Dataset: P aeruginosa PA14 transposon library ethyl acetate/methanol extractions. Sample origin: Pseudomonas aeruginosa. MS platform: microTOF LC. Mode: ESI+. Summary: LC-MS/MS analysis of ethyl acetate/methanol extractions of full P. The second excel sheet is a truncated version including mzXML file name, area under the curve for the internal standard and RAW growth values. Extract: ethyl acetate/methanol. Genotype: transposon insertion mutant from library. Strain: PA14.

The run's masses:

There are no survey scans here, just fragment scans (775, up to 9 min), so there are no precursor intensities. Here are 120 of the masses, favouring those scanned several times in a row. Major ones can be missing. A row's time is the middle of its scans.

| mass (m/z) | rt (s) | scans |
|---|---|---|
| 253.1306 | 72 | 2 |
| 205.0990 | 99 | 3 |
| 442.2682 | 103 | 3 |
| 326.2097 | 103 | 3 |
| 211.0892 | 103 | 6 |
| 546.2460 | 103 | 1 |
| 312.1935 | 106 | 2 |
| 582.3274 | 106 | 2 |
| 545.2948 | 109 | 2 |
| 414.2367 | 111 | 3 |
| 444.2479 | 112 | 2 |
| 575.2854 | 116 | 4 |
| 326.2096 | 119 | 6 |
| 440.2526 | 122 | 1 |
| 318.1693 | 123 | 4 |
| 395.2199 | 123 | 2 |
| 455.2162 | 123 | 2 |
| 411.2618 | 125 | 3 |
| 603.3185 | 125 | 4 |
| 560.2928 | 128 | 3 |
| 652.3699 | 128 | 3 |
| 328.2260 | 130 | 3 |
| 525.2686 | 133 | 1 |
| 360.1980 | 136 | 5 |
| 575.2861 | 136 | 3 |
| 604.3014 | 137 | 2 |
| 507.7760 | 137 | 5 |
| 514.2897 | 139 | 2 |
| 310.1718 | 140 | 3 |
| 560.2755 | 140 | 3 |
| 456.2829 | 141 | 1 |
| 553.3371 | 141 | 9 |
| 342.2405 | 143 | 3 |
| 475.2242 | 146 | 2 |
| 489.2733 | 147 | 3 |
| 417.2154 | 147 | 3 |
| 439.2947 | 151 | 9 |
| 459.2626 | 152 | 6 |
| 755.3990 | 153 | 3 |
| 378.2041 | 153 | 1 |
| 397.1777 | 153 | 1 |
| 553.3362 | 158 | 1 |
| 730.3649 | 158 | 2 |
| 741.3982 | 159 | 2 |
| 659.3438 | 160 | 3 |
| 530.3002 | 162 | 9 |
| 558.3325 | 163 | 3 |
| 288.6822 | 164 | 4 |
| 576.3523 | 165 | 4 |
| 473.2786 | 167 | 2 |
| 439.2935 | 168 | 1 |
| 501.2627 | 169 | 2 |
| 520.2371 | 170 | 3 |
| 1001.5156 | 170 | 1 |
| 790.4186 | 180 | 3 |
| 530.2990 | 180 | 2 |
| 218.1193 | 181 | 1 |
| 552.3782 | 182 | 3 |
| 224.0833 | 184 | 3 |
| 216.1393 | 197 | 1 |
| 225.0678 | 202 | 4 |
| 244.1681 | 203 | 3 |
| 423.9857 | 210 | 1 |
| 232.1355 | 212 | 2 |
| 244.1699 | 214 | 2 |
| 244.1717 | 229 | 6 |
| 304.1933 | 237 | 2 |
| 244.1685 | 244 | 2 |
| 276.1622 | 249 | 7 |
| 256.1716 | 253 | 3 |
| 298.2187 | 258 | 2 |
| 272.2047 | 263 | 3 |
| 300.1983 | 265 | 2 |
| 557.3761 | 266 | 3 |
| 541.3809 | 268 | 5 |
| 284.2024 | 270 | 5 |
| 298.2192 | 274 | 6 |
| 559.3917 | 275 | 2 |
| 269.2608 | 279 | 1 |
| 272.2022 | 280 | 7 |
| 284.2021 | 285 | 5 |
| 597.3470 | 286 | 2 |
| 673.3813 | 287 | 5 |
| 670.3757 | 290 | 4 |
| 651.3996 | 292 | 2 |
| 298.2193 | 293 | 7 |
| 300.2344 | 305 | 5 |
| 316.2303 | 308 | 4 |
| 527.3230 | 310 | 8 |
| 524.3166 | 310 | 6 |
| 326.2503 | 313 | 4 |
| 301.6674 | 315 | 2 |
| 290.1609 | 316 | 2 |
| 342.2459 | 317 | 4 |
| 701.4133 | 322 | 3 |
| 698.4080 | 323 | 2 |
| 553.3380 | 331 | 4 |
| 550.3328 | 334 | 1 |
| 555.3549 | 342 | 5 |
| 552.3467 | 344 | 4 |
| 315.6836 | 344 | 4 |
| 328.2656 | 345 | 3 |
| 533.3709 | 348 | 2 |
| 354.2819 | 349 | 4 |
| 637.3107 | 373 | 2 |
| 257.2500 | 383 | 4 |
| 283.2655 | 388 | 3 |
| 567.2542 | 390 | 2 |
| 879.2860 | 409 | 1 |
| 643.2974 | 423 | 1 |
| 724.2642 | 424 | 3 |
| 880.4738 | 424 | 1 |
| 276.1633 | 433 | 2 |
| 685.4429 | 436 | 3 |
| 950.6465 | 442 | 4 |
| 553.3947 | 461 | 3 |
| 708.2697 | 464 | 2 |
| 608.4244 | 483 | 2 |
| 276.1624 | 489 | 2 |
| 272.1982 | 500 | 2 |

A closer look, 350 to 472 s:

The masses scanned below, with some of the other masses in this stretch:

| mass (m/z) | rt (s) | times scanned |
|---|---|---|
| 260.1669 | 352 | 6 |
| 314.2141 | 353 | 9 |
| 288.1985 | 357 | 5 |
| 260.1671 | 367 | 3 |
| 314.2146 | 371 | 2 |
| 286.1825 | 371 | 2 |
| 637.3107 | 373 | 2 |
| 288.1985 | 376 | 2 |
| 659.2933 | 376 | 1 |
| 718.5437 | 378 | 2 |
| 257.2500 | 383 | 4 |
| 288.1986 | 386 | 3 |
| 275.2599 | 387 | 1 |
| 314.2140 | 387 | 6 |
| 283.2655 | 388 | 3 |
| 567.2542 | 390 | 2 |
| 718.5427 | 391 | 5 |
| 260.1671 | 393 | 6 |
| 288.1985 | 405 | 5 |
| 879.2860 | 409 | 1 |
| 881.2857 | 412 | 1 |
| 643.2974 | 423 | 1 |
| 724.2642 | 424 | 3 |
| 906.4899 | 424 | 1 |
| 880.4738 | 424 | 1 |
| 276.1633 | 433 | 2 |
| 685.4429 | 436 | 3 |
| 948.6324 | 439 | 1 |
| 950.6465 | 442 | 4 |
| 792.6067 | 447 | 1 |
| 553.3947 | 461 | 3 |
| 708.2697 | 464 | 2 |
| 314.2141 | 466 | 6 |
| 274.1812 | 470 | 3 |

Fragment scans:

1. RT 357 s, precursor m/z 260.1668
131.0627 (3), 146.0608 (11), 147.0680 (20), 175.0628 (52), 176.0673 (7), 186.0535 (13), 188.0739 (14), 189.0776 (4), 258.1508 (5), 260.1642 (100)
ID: C16H22NO2+; most likely C16H21NO2 as [M+H]+. No structure assigned.
Peak assignments:
146.0608 = C9H8NO+
260.1642 = precursor
Candidates for C16H21NO2 [M+H]+, with the chance of each:
2-heptyl-3-hydroxy-4(1H)-Quinolone, CCCCCCCc1nc2ccccc2c(O)c1O, p=0.38
not listed, p=0.62

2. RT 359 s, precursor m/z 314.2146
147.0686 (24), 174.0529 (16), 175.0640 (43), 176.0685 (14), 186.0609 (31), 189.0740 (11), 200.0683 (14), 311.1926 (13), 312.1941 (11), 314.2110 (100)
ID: Best ion formula, uncertain: C20H28NO2+.

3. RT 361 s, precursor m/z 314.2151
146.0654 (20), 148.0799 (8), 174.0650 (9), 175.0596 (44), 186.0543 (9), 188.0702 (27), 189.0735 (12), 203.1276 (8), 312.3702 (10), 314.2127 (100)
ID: Best ion formula, uncertain: C20H28NO2+. A better scan would help confirm this.

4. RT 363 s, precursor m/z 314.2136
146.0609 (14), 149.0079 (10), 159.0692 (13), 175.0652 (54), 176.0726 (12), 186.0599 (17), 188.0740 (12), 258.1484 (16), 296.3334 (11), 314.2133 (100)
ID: Best ion formula, uncertain: C20H28NO2+.

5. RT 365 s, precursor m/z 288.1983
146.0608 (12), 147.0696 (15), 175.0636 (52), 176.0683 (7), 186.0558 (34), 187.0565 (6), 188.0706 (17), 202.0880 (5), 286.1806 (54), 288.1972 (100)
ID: Reads as calcium adduct ion (CaC17H30N+).

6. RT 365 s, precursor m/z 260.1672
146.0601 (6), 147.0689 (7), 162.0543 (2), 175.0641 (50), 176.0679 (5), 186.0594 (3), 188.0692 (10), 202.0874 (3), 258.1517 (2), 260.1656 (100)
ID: C16H22NO2+; most likely C16H21NO2 as [M+H]+. No structure assigned.
Peak assignments:
146.0601 = C9H8NO+
162.0543 = C9H8NO2+
188.0692 = C11H10NO2+
202.0874 = C12H12NO2+
260.1656 = precursor
Candidates for C16H21NO2 [M+H]+, with the chance of each:
2-heptyl-3-hydroxy-4(1H)-Quinolone, CCCCCCCc1nc2ccccc2c(O)c1O, p=0.38
not listed, p=0.62

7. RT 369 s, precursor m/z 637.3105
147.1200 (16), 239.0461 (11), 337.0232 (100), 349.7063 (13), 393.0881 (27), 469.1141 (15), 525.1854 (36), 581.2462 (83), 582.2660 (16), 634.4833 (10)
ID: Best ion formula, uncertain: C23H46N6NaO13+. A better scan would help confirm this.
Peak assignments:
469.1141 = C11H22N6NaO13+

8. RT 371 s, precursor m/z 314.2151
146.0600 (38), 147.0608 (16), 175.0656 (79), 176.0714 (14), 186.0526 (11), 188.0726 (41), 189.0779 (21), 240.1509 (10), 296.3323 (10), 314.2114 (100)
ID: Likely metal adduct ion.

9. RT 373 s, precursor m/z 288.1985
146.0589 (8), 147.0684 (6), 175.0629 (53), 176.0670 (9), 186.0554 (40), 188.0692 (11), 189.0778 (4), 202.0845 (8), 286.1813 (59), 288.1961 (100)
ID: Reads as calcium adduct ion (CaC17H30N+).

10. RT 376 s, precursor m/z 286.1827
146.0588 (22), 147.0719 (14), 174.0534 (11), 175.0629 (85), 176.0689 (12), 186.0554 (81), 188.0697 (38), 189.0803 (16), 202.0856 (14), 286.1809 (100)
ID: Reads as calcium adduct ion (CaC15H29NNa+).

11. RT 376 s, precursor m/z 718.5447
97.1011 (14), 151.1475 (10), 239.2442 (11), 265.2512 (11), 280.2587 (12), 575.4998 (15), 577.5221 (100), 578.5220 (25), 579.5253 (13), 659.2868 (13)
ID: Likely the lipid PE 34:1 (C39H76NO8P, [M+H]+).
Peak assignments:
97.1011 = C7H13+
151.1475 = C11H19+
265.2512 = C18H33O+
577.5221 = C37H69O4+
578.5220 = C33H73NO4P+

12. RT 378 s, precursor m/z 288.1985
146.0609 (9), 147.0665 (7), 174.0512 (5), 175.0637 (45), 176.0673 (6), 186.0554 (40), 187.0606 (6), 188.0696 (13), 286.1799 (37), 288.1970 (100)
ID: Composition C18H26NO2+; not identified further.

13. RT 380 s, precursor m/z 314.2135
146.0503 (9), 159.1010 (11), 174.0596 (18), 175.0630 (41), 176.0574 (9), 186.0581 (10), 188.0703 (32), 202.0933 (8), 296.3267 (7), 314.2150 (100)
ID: Best ion formula, uncertain: C20H28NO2+. A better scan would help confirm this.

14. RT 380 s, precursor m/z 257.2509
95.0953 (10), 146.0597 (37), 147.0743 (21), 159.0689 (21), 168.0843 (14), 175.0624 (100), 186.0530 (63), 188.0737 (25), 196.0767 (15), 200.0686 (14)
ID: Best ion formula, uncertain: C16H33O2+. A better scan would help confirm this. Some main peaks are unassigned, so the spectrum may be mixed.

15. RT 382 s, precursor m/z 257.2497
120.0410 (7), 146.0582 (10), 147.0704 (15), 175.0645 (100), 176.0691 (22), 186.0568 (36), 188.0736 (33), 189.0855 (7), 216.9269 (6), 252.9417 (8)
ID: Best ion formula, uncertain: C16H33O2+. A better scan would help confirm this. Some main peaks are unassigned, so the spectrum may be mixed.

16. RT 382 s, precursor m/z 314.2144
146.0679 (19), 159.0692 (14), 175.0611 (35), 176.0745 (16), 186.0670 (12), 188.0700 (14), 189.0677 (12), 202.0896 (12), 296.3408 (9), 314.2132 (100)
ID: Best ion formula, uncertain: C20H28NO2+. A better scan would help confirm this.

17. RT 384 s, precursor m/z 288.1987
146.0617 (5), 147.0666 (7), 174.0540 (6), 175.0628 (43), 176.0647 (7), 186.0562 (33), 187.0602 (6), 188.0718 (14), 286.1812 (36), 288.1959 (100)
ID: Reads as calcium adduct ion (CaC17H30N+).

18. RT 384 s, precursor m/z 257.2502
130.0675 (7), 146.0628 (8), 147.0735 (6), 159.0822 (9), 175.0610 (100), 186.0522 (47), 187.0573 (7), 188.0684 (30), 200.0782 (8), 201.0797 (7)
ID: Best ion formula, uncertain: C16H33O2+. A better scan would help confirm this. Some main peaks are unassigned, so the spectrum may be mixed.

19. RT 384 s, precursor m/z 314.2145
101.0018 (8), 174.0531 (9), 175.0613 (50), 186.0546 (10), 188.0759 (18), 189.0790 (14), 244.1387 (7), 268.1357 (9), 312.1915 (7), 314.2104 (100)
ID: Best ion formula, uncertain: C20H28NO2+. A better scan would help confirm this.
Peak assignments:
174.0531 = C10H8NO2+
186.0546 = C11H8NO2+
314.2104 = precursor
Candidates for C20H27NO2 [M+H]+, with the chance of each:
1-methoxy-3-methyl-2-[(E)-non-2-enyl]quinolin-4-one, CCCCCCC=CCc1c(C)c(=O)c2ccccc2n1OC, p=0.19
1-hydroxy-2-[(Z)-undec-4-enyl]quinolin-4-one, CCCCCCC=CCCCc1cc(=O)c2ccccc2n1O, p=0.15
2-((Z)-undec-4'-enyl)-4-hydroxyquinoline N-oxide, CCCCCCC=CCCCc1cc(O)c2ccccc2[n+]1[O-], p=0.05
not listed, p=0.61

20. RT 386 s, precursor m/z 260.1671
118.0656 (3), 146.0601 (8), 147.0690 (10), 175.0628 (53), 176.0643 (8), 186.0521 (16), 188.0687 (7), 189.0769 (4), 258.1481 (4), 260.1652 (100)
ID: C16H22NO2+; most likely C16H21NO2 as [M+H]+. No structure assigned.
Peak assignments:
118.0656 = C8H8N+
146.0601 = C9H8NO+
188.0687 = C11H10NO2+
260.1652 = precursor
Candidates for C16H21NO2 [M+H]+, with the chance of each:
2-heptyl-3-hydroxy-4(1H)-Quinolone, CCCCCCCc1nc2ccccc2c(O)c1O, p=0.38
not listed, p=0.62

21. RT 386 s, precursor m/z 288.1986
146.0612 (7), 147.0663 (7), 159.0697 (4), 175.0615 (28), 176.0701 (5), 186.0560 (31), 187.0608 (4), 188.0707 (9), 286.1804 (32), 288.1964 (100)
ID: Composition C18H26NO2+; not identified further.

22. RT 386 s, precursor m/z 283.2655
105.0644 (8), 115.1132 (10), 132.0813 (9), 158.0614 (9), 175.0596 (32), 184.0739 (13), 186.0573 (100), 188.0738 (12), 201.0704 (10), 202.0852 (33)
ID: Best ion formula, uncertain: C18H35O2+. A better scan would help confirm this. Some main peaks are unassigned, so the spectrum may be mixed.

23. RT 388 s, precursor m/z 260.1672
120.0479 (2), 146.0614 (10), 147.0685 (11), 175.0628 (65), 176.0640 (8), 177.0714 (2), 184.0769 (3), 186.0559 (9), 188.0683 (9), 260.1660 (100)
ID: C16H22NO2+; most likely C16H21NO2 as [M+H]+. No structure assigned.
Peak assignments:
146.0614 = C9H8NO+
260.1660 = precursor
Candidates for C16H21NO2 [M+H]+, with the chance of each:
2-heptyl-3-hydroxy-4(1H)-Quinolone, CCCCCCCc1nc2ccccc2c(O)c1O, p=0.38
not listed, p=0.62

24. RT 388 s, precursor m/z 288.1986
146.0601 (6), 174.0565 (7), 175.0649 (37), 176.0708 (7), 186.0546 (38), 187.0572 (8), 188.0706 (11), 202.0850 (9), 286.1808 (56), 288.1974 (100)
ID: Reads as calcium adduct ion (CaC17H30N+).

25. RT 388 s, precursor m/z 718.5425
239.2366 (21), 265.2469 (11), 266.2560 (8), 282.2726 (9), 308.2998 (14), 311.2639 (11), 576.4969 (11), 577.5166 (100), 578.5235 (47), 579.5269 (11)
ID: C39H77NO8P+; most likely C39H76NO8P as [M+H]+. No structure assigned.
Peak assignments:
239.2366 = C16H31O+
577.5166 = C37H69O4+
578.5235 = C33H73NO4P+

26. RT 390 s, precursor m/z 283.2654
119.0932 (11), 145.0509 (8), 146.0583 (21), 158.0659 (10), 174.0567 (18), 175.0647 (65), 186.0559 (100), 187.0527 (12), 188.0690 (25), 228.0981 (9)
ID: Best ion formula, uncertain: C18H35O2+. A better scan would help confirm this. Some main peaks are unassigned, so the spectrum may be mixed.

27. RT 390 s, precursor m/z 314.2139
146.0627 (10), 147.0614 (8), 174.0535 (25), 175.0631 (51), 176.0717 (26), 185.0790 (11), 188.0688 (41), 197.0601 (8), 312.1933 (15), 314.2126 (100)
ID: Best ion formula, uncertain: C20H28NO2+.
Peak assignments:
174.0535 = C10H8NO2+
176.0717 = C10H10NO2+
188.0688 = C11H10NO2+
314.2126 = precursor
Candidates for C20H27NO2 [M+H]+, with the chance of each:
1-hydroxy-2-[(Z)-undec-4-enyl]quinolin-4-one, CCCCCCC=CCCCc1cc(=O)c2ccccc2n1O, p=0.16
not listed, p=0.84

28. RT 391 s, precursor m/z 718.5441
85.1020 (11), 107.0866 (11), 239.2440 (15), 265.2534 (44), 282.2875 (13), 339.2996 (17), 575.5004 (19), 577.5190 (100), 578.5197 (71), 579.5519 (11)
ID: C39H77NO8P+; most likely C39H76NO8P as [M+H]+. No structure assigned. Class: Glycerophospholipids.
Peak assignments:
85.1020 = C6H13+
107.0866 = C8H11+
265.2534 = C18H33O+
577.5190 = C37H69O4+

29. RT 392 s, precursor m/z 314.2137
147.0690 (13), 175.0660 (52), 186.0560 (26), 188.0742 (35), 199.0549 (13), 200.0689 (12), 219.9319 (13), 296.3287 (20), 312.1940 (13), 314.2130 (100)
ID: Best ion formula, uncertain: C20H28NO2+.

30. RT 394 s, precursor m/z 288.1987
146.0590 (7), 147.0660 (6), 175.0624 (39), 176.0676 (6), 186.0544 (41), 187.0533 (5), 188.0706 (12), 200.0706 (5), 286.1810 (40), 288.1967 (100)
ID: Reads as calcium adduct ion (CaC17H30N+).

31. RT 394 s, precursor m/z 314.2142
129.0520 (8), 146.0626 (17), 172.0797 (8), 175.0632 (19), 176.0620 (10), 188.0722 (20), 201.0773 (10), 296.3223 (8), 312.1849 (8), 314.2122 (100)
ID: [M+H]+ of C20H27NO2; a weak lead is 1-hydroxy-2-[(Z)-undec-4-enyl]quinolin-4-one, CCCCCCC=CCCCc1cc(=O)c2ccccc2n1O or something close to it.

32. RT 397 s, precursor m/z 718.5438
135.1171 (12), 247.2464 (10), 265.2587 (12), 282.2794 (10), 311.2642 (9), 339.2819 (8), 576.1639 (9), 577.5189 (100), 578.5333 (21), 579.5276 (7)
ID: C39H77NO8P+; most likely C39H76NO8P as [M+H]+. No structure assigned. Class: Glycerophospholipids.
Peak assignments:
135.1171 = C10H15+
282.2794 = C18H36NO+
577.5189 = C37H69O4+
578.5333 = C33H73NO4P+

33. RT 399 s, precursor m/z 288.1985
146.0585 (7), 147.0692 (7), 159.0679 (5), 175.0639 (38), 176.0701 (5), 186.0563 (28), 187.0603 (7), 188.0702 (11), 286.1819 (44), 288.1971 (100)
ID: Reads as calcium adduct ion (CaC17H30N+).

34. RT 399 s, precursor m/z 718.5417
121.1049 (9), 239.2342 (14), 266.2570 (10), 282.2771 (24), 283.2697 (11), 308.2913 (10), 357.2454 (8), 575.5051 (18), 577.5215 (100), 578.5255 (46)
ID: Likely the lipid PE 34:1 (C39H76NO8P, [M+H]+).
Peak assignments:
239.2342 = C16H31O+
282.2771 = C18H36NO+
308.2913 = C20H38NO+
575.5051 = C37H67O4+
577.5215 = C37H69O4+

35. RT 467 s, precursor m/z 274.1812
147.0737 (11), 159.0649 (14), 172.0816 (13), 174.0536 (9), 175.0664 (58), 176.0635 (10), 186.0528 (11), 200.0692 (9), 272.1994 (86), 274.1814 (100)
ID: Best ion formula, uncertain: C17H24NO2+. A better scan would help confirm this. Some main peaks are unassigned, so the spectrum may be mixed.

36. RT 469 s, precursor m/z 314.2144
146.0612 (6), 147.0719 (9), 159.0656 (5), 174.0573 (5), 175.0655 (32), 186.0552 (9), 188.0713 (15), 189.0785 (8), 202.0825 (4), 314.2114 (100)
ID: Best ion formula, uncertain: C20H28NO2+. A better scan would help confirm this.

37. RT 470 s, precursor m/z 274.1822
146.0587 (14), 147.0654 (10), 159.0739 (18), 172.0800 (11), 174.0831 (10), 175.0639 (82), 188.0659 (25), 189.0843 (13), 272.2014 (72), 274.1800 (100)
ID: Best ion formula, uncertain: C17H24NO2+. A better scan would help confirm this.

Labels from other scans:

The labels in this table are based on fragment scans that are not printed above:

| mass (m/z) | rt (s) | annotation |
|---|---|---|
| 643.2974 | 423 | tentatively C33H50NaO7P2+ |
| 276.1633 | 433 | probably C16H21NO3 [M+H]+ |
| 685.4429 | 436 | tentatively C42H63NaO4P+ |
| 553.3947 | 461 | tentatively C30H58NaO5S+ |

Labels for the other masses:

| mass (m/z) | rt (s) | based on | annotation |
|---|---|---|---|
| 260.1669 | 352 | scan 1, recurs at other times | probably C16H21NO2 [M+H]+ (perhaps background, or a peak's tail) |
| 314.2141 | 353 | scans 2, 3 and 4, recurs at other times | tentatively C20H28NO2+ (perhaps background, or a peak's tail) |
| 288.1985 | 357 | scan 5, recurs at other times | probably a calcium adduct ion (perhaps background, or a peak's tail) |
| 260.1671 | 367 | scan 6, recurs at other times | probably C16H21NO2 [M+H]+ (perhaps background, or a peak's tail) |
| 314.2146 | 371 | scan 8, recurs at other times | probably a metal adduct ion (perhaps background, or a peak's tail) |
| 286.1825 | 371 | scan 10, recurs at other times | probably a calcium adduct ion (perhaps background, or a peak's tail) |
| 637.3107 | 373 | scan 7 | tentatively C23H46N6NaO13+ |
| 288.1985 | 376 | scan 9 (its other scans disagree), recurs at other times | probably a calcium adduct ion (perhaps background, or a peak's tail) |
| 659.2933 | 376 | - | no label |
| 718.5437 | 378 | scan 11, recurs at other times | likely PE 34:1, C39H76NO8P [M+H]+ (perhaps background, or a peak's tail) |
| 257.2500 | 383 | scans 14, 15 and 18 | tentatively C16H33O2+ (the spectrum may be mixed) |
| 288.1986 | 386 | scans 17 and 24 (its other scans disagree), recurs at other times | probably a calcium adduct ion (perhaps background, or a peak's tail) |
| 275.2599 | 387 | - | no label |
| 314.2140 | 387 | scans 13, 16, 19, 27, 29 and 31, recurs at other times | tentatively 1-hydroxy-2-[(Z)-undec-4-enyl]quinolin-4-one or an isomer, C20H27NO2 [M+H]+ (perhaps background, or a peak's tail) |
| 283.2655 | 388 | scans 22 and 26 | tentatively C18H35O2+ (the spectrum may be mixed) |
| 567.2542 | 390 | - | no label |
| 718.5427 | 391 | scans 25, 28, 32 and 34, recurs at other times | likely PE 34:1, C39H76NO8P [M+H]+ (perhaps background, or a peak's tail) |
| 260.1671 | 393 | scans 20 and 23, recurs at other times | probably C16H21NO2 [M+H]+ (perhaps background, or a peak's tail) |
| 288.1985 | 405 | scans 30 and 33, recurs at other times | probably a calcium adduct ion (perhaps background, or a peak's tail) |
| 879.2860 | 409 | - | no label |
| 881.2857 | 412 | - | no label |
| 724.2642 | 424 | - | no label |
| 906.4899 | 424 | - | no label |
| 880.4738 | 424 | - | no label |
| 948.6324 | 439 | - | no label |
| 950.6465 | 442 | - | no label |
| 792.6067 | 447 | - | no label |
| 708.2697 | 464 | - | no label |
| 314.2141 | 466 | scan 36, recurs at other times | tentatively C20H28NO2+ (perhaps background, or a peak's tail) |
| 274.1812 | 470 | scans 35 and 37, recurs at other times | tentatively C17H24NO2+ (the spectrum may be mixed) (perhaps background, or a peak's tail) |